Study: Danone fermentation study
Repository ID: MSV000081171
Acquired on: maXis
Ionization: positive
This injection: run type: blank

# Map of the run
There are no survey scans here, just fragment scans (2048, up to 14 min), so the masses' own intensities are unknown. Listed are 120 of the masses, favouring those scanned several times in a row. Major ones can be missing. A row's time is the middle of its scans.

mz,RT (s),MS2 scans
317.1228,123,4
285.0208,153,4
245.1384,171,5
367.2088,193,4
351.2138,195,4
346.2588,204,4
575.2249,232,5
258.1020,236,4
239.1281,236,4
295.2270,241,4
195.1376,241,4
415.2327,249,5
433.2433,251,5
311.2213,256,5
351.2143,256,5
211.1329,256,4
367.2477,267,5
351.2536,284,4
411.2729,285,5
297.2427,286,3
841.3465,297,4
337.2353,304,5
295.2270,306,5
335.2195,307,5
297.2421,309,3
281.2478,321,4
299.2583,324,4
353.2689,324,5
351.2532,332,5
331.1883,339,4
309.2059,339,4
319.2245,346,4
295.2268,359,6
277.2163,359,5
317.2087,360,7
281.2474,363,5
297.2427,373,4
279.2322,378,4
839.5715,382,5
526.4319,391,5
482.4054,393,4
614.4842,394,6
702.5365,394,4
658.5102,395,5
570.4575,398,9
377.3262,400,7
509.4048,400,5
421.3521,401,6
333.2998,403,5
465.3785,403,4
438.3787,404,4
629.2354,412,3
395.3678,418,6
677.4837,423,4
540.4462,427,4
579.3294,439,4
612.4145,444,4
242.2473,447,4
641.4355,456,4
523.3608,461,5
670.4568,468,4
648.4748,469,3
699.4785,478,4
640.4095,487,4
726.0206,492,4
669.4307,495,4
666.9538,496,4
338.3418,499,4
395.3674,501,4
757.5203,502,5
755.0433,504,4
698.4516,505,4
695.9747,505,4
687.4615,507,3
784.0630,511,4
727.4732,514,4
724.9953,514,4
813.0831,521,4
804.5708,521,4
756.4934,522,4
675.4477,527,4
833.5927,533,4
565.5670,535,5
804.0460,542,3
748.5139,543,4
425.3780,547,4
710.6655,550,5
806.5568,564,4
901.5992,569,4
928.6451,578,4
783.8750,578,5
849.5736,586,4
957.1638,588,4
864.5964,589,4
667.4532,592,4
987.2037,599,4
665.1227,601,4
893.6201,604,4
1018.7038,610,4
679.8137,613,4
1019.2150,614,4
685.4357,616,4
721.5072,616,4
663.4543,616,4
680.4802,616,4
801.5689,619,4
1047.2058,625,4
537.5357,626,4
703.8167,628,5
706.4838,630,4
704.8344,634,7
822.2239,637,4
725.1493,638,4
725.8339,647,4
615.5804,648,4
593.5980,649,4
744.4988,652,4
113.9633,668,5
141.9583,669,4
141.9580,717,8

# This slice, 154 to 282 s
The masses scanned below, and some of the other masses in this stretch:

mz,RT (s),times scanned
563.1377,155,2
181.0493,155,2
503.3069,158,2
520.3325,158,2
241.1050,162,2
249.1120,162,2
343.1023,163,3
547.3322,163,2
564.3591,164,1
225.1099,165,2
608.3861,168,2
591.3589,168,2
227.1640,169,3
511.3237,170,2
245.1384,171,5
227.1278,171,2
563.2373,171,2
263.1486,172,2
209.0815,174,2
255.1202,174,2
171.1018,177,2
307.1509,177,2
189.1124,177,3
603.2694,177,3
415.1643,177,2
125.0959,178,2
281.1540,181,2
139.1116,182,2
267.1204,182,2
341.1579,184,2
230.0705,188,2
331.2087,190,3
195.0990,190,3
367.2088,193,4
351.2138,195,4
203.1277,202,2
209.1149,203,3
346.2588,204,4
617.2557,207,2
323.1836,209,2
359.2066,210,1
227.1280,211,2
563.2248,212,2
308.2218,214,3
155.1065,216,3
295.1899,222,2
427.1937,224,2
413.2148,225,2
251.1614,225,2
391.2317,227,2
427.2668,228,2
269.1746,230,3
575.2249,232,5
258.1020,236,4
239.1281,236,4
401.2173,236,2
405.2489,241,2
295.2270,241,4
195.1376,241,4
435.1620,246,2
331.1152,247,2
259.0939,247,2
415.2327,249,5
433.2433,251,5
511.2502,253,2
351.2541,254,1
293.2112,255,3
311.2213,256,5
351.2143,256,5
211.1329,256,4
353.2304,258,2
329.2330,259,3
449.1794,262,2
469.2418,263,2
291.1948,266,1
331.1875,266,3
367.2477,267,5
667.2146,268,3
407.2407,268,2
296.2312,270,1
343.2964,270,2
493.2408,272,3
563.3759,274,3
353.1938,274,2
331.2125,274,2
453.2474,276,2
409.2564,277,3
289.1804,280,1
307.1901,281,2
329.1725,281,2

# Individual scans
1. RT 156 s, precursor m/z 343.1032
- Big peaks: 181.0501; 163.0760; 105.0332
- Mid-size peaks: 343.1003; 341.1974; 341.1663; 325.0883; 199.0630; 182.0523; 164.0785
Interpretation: Tentatively COc1cc(C(=O)OCC2OC(O)C(O)C(O)C2O)cc(OC)c1O or a related isomer (C15H20O10, [M+H-H2O]+). A better scan would help confirm this. Estimated probability 0.50.
Ranked candidates for C15H20O10 [M+H-H2O]+: COc1cc(C(=O)OCC2OC(O)C(O)C(O)C2O)cc(OC)c1O, p=0.24 | Benzoic acid + 1O, 2MeO, O-Hex, COc1cc(C(=O)OC2OC(CO)C(O)C(O)C2O)cc(OC)c1O, p=0.07 | COc1cc(C(=O)OC2C(O)OC(CO)C(O)C2O)cc(OC)c1O, p=0.04 | COc1cc(C(=O)OC2C(O)C(O)OC(CO)C2O)cc(OC)c1O (in silico), p=0.03 | something else, p=0.62
Peaks: m/z 105.0332 C7H5O+ | m/z 163.0760 C10H11O2+ | m/z 181.0501 C9H9O4+ | m/z 343.1003 C15H19O9+ (precursor)

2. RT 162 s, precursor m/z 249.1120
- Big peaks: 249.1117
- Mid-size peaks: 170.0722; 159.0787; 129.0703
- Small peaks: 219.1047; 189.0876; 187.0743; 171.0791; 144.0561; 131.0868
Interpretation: Composition C14H17O4+; not identified further.

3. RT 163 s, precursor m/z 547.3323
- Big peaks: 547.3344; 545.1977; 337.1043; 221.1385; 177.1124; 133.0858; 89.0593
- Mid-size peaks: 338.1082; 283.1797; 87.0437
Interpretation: Composition C24H51O13+; not identified further. Estimated probability 1.00. Likely class: Organooxygen compounds.
Peaks: m/z 87.0437 C4H7O2+ | m/z 89.0593 C4H9O2+ | m/z 133.0858 C6H13O3+ | m/z 177.1124 C8H17O4+ | m/z 221.1385 C10H21O5+ | m/z 547.3344 C24H51O13+ (precursor)

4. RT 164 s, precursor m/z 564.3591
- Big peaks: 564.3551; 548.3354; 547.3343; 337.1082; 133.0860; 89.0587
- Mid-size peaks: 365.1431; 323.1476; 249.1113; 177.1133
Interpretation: Likely dodecaethylene glycol, OCCOCCOCCOCCOCCOCCOCCOCCOCCOCCOCCOCCO (C24H50O13, [M+NH4]+). Estimated probability 0.83.
Ranked candidates for C24H50O13 [M+NH4]+: dodecaethylene glycol, OCCOCCOCCOCCOCCOCCOCCOCCOCCOCCOCCOCCO, p=0.83 | something else, p=0.17
Peaks: m/z 89.0587 C4H9O2+ (piece *CCOCCO) | m/z 133.0860 C6H13O3+ (piece *CCOCCOCCO) | m/z 249.1113 C14H17O4+ | m/z 547.3343 C24H51O13+ loss of NH3 | m/z 564.3551 C24H54NO13+ (precursor)

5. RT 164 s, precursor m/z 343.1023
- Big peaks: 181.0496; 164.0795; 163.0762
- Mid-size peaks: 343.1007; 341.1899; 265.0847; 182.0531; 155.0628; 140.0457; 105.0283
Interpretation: Best ion formula, uncertain: C15H19O9+. A better scan would help confirm this.

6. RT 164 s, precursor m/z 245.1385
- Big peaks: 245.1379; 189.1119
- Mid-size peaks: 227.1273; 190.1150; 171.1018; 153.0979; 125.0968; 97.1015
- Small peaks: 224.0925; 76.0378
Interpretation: Composition C12H21O5+; not identified further. A better scan would help confirm this. Estimated probability 0.95.
Peaks: m/z 97.1015 C7H13+ | m/z 171.1018 C9H15O3+ loss of C3H6O2 | m/z 189.1119 C9H17O4+ loss of C3H4O | m/z 227.1273 C12H19O4+ loss of H2O | m/z 245.1379 C12H21O5+ (precursor)

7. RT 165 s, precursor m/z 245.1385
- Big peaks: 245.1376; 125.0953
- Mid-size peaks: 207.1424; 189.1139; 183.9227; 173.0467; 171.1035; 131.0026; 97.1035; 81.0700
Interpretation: Composition C12H21O5+; not identified further.

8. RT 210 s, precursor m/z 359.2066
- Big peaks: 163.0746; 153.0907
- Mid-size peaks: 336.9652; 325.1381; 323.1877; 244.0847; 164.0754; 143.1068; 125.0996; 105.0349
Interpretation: Best ion formula, uncertain: C18H31O7+. The call may need more than this one scan. Estimated probability 0.53.
Peaks: m/z 143.1068 C8H15O2+ | m/z 153.0907 C9H13O2+ | m/z 163.0746 C10H11O2+

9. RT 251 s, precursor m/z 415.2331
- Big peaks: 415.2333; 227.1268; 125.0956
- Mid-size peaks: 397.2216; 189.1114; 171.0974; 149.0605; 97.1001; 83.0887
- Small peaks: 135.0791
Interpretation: Best ion formula, uncertain: C21H35O8+. Estimated probability 0.67.
Peaks: m/z 97.1001 C7H13+ | m/z 125.0956 C8H13O+ | m/z 189.1114 C9H17O4+ | m/z 227.1268 C12H19O4+ | m/z 397.2216 C21H33O7+ loss of H2O | m/z 415.2333 C21H35O8+ (precursor)

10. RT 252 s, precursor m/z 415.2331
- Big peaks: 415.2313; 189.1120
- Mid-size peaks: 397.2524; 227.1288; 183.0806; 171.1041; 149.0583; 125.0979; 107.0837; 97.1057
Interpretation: Best ion formula, uncertain: C21H35O8+. A better scan would help confirm this.

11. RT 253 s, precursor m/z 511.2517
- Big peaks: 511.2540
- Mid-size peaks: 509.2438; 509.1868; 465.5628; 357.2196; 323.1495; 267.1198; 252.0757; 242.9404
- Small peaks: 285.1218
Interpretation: No confident formula. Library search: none.

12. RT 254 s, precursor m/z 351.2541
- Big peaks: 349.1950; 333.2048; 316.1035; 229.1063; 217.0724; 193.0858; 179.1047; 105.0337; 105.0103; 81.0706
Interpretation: By mass alone: 81.0706 C6H9+. No confident formula. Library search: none.

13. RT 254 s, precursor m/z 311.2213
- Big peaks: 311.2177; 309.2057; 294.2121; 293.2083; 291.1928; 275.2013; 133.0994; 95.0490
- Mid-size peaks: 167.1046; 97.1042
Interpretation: By mass alone: 95.0490 C6H7O+. No confident formula. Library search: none.

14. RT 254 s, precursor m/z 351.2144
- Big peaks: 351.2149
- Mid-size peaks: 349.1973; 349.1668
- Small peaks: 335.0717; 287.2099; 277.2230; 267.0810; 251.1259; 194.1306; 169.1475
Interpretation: Best ion formula, uncertain: C20H31O5+. A better scan would help confirm this.

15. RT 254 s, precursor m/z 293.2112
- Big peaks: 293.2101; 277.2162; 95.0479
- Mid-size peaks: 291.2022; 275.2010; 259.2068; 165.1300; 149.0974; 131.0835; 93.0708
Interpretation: Best ion formula, uncertain: C18H29O3+.

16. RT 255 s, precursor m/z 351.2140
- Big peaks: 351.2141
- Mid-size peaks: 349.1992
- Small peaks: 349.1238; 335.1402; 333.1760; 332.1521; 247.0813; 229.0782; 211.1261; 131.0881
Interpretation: Best ion formula, uncertain: C18H32NaO5+. Another ion of the same compound would help confirm this.

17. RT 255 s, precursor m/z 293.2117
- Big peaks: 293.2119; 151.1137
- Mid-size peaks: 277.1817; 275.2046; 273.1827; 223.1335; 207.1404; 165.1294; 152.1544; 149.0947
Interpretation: Composition C18H29O3+; not identified further. A better scan would help confirm this.

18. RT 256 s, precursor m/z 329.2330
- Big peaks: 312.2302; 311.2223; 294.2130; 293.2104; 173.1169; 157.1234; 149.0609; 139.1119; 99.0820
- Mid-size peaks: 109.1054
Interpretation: Ion C18H33O5+, likely [M+H]+ of C18H32O5; structure open. Estimated probability 0.81.
Peaks: m/z 139.1119 C9H15O+ | m/z 173.1169 C9H17O3+ | m/z 293.2104 C18H29O3+ loss of 2 H2O | m/z 311.2223 C18H31O4+ loss of H2O

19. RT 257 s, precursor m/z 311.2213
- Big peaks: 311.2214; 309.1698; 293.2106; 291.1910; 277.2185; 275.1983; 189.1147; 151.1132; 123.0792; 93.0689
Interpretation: Elutes with scan 18, and the two masses fit one molecule, C18H32O5, as [M+H]+ there and [M+H-H2O]+ here. That would make the ion C18H31O4+.

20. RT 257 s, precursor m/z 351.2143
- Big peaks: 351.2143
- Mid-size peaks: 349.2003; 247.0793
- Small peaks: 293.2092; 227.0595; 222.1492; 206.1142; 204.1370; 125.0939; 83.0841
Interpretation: Appears at about the same time as scan 18, and together they fit one molecule, C18H32O5, as [M+H]+ there and [M+Na]+ here. Going by this scan only: Best ion formula, uncertain: C20H31O5+. A better scan would help confirm this.

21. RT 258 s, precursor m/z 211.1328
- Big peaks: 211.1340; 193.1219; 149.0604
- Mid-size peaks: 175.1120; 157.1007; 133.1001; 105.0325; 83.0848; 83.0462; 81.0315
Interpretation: Precursor loses H2O to 193.1219, 2 H2O to 175.1120, 3 H2O to 157.1007. By mass alone: 133.1001 C10H13+, 83.0848 C6H11+. No confident formula. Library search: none.

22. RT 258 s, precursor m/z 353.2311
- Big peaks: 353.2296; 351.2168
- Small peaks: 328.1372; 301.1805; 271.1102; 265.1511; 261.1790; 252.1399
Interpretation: Tentative formulas, best first: C20H33O5+, score 0.40. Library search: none.

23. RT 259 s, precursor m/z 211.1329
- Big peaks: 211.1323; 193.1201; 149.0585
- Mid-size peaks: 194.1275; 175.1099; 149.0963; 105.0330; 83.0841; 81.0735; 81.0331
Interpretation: Composition C12H19O3+; not identified further. Estimated probability 0.97.
Ranked candidates for C12H18O3 [M+H]+: 4,7-dioxadispiro[4.0.46.45]tetradecan-11-one, O=C1CCCC2(CCCO2)C12CCCO2, p=0.10 | 4,7-dioxadispiro[4.0.56.35]tetradecan-14-one, O=C1CCC2(CCCCO2)C12CCCO2, p=0.06 | something else, p=0.84
Peaks: m/z 81.0331 C5H5O+ | m/z 105.0330 C7H5O+ | m/z 149.0585 C9H9O2+ | m/z 149.0963 C10H13O+ loss of C2H6O2 | m/z 211.1323 C12H19O3+ (precursor)

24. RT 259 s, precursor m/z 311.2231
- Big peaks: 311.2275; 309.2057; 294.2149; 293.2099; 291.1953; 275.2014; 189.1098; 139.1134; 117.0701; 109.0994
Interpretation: Appears at about the same time as scan 18, and the two masses fit one molecule, C18H32O5, as [M+H]+ there and [M+H-H2O]+ here. Going by this scan only: Precursor loses 2 H2O to 275.2014. No confident formula. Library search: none.

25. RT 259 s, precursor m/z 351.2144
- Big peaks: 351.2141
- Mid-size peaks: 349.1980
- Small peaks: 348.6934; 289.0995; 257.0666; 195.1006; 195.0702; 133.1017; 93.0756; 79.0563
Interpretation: Appears at about the same time as scan 18, and together they fit one molecule, C18H32O5, as [M+H]+ there and [M+Na]+ here. Going by this scan only: Best ion formula, uncertain: C20H31O5+. A better scan would help confirm this.

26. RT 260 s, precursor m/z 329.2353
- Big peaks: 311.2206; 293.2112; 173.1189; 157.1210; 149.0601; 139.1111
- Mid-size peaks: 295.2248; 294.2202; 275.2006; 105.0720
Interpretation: No confident formula. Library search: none.

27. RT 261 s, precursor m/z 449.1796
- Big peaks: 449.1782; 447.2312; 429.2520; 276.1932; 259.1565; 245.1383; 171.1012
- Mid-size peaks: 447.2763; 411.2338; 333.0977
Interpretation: Best ion formula, uncertain: C21H30NaO9+. A better scan would help confirm this.

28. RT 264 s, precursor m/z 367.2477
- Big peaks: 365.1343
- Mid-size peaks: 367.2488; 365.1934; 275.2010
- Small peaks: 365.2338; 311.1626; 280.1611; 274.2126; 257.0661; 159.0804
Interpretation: Best ion formula, uncertain: C21H35O5+. A better scan would help confirm this. Much of the strong signal is not assigned to this ion.

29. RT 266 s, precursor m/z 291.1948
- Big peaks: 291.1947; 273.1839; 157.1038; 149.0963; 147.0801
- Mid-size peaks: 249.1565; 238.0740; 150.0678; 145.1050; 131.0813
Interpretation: Composition C18H27O3+; not identified further.

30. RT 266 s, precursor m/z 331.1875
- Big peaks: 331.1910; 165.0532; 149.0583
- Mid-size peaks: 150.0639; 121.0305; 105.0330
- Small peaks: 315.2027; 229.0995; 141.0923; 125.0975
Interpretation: Best ion formula, uncertain: C18H28NaO4+. A better scan would help confirm this.

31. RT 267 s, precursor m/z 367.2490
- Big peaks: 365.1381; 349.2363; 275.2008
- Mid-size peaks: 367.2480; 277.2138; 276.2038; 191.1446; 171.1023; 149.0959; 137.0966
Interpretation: Best ion formula, uncertain: C21H35O5+. A better scan would help confirm this.

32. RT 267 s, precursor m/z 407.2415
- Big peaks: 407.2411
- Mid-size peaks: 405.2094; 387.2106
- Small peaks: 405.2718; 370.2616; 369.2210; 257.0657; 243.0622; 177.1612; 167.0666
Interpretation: Best ion formula, uncertain: C21H36NaO6+. A better scan would help confirm this.

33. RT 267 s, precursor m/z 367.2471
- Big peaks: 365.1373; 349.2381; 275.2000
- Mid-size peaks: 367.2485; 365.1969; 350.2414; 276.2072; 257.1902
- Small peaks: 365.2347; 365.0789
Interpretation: Best ion formula, uncertain: C21H35O5+.

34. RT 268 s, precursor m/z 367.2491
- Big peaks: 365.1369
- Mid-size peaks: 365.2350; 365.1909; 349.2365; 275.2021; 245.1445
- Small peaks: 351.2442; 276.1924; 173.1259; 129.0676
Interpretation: Best ion formula, uncertain: C21H35O5+. A better scan would help confirm this. Much of the strong signal is not assigned to this ion.

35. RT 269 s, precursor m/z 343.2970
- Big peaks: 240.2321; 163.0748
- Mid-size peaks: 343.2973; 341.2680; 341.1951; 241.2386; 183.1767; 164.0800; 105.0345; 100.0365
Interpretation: Best ion formula, uncertain: C19H39N2O3+. A better scan would help confirm this. Estimated probability 0.87.
Peaks: m/z 163.0748 C10H11O2+ | m/z 240.2321 C15H30NO+ | m/z 343.2973 C19H39N2O3+ (precursor)

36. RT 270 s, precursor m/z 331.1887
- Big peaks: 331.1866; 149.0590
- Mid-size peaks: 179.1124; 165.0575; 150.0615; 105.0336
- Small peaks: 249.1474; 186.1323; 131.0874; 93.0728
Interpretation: Best ion formula, uncertain: C18H28NaO4+. A better scan would help confirm this. Estimated probability 0.84.
Peaks: m/z 105.0336 C7H5O+ | m/z 149.0590 C9H9O2+ | m/z 249.1474 C15H21O3+ loss of C3H7NaO | m/z 331.1866 C18H28NaO4+ (precursor)

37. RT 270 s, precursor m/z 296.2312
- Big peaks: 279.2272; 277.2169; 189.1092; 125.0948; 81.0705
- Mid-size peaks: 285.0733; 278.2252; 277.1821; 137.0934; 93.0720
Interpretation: By mass alone: 81.0705 C6H9+. No confident formula. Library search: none.

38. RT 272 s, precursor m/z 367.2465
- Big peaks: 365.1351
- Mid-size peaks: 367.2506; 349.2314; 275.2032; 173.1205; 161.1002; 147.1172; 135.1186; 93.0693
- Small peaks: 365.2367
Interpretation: Best ion formula, uncertain: C21H35O5+. A better scan would help confirm this. Much of the strong signal is not assigned to this ion.

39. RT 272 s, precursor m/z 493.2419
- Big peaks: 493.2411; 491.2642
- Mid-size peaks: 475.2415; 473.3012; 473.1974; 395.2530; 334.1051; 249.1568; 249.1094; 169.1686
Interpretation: Best ion formula, uncertain: C24H38NaO9+. Another ion of the same compound would help confirm this.

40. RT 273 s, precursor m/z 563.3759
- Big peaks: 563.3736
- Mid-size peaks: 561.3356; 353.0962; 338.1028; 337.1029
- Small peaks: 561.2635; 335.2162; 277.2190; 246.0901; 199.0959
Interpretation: Best ion formula, uncertain: C27H56NaO10+. Another ion of the same compound would help confirm this.

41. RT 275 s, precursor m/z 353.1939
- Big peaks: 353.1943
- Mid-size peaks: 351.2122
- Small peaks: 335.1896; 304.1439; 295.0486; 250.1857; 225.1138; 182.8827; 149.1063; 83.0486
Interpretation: Best ion formula, uncertain: C17H30NaO6+. Another ion of the same compound would help confirm this.

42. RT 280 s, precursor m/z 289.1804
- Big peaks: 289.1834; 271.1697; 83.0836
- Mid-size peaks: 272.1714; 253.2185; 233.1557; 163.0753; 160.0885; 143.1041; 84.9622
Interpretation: Precursor loses H2O to 271.1697. No confident formula. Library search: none.

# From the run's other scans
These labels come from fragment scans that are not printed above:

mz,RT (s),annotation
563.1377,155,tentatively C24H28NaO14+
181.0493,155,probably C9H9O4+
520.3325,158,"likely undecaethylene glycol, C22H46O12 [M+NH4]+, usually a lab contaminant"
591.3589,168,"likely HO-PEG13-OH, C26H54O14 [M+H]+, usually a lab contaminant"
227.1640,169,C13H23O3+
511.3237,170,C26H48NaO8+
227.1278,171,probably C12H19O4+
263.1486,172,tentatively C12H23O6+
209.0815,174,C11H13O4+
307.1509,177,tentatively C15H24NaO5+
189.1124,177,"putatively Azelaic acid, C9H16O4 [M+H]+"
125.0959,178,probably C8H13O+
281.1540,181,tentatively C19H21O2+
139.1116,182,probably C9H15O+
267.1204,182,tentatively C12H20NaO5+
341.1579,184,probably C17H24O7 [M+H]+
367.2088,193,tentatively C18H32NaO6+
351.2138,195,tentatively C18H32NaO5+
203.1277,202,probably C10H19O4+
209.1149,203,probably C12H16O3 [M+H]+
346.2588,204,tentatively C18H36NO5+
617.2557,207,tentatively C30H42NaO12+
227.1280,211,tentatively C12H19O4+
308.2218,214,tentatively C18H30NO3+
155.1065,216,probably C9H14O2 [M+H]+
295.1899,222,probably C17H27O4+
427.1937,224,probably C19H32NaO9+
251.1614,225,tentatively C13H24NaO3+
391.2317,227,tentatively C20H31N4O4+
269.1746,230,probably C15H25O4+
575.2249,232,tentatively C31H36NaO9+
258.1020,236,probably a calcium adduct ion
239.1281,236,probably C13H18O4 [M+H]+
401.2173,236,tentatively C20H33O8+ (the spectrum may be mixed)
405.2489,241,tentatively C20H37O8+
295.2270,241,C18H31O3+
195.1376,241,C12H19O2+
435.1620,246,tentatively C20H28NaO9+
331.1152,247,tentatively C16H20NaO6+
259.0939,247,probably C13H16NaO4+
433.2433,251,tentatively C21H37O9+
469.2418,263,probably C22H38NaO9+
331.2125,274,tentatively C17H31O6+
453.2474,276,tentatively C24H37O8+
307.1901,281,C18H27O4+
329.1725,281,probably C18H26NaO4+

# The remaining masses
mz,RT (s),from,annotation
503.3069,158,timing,"probably [M+H]+ of the molecule that gives 520.3325 (likely undecaethylene glycol), usually a lab contaminant"
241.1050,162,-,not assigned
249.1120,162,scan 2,probably C14H17O4+
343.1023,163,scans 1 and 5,"tentatively COc1cc(C(=O)OCC2OC(O)C(O)C(O)C2O)cc(OC)c1O or an isomer, C15H20O10 [M+H-H2O]+"
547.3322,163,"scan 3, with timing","probably [M+H]+ of the molecule that gives 564.3591 (likely dodecaethylene glycol), usually a lab contaminant"
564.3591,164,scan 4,"likely dodecaethylene glycol, C24H50O13 [M+NH4]+, usually a lab contaminant"
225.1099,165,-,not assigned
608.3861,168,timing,"probably [M+NH4]+ of the molecule that gives 591.3589 (likely HO-PEG13-OH), usually a lab contaminant"
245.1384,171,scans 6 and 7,probably C12H21O5+
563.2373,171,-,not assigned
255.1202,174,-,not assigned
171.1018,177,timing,probably [M+H-H2O]+ of the molecule that gives 189.1124 (putatively Azelaic acid)
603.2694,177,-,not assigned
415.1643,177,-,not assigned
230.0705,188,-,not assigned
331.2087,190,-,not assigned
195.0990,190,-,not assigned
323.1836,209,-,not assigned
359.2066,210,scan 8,tentatively C18H31O7+
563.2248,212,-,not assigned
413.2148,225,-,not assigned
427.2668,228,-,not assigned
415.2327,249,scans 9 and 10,tentatively C21H35O8+
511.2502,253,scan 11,not assigned
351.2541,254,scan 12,not assigned
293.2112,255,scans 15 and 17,tentatively C18H29O3+
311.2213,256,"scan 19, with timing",probably [M+H-H2O]+ of the molecule that gives 329.2330 (C18H32O5)
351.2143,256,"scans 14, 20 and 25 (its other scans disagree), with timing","tentatively C20H31O5+, though it may just be [M+Na]+ of the molecule that gives 329.2330 (C18H32O5)"
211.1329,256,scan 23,C12H19O3+
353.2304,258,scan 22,not assigned
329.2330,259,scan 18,probably C18H32O5 [M+H]+
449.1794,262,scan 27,tentatively C21H30NaO9+
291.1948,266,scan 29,probably C18H27O3+
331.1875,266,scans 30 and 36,tentatively C18H28NaO4+
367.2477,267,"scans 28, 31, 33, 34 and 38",tentatively C21H35O5+ (the spectrum may be mixed)
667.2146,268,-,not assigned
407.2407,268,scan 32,tentatively C21H36NaO6+
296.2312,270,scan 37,not assigned
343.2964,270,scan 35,tentatively C19H39N2O3+
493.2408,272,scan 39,tentatively C24H38NaO9+
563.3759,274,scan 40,tentatively C27H56NaO10+
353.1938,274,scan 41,tentatively C17H30NaO6+
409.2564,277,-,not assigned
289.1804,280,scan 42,not assigned

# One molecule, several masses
- At 158 s, 2 masses probably come from one molecule, likely undecaethylene glycol (C22H46O12), usually a lab contaminant: 520.3325 [M+NH4]+ and 503.3069 [M+H]+.
- At 164 s, 2 masses probably come from one molecule, likely dodecaethylene glycol (C24H50O13), usually a lab contaminant: 564.3591 [M+NH4]+ and 547.3322 [M+H]+.
- At 168 s, 2 masses probably come from one molecule, likely HO-PEG13-OH (C26H54O14), usually a lab contaminant: 591.3589 [M+H]+ and 608.3861 [M+NH4]+.
- At 177 s, 2 masses probably come from one molecule, putatively Azelaic acid (C9H16O4): 189.1124 [M+H]+ and 171.1018 [M+H-H2O]+.
- At 259 s, 2 masses probably come from one molecule, C18H32O5: 329.2330 [M+H]+ and 311.2213 [M+H-H2O]+.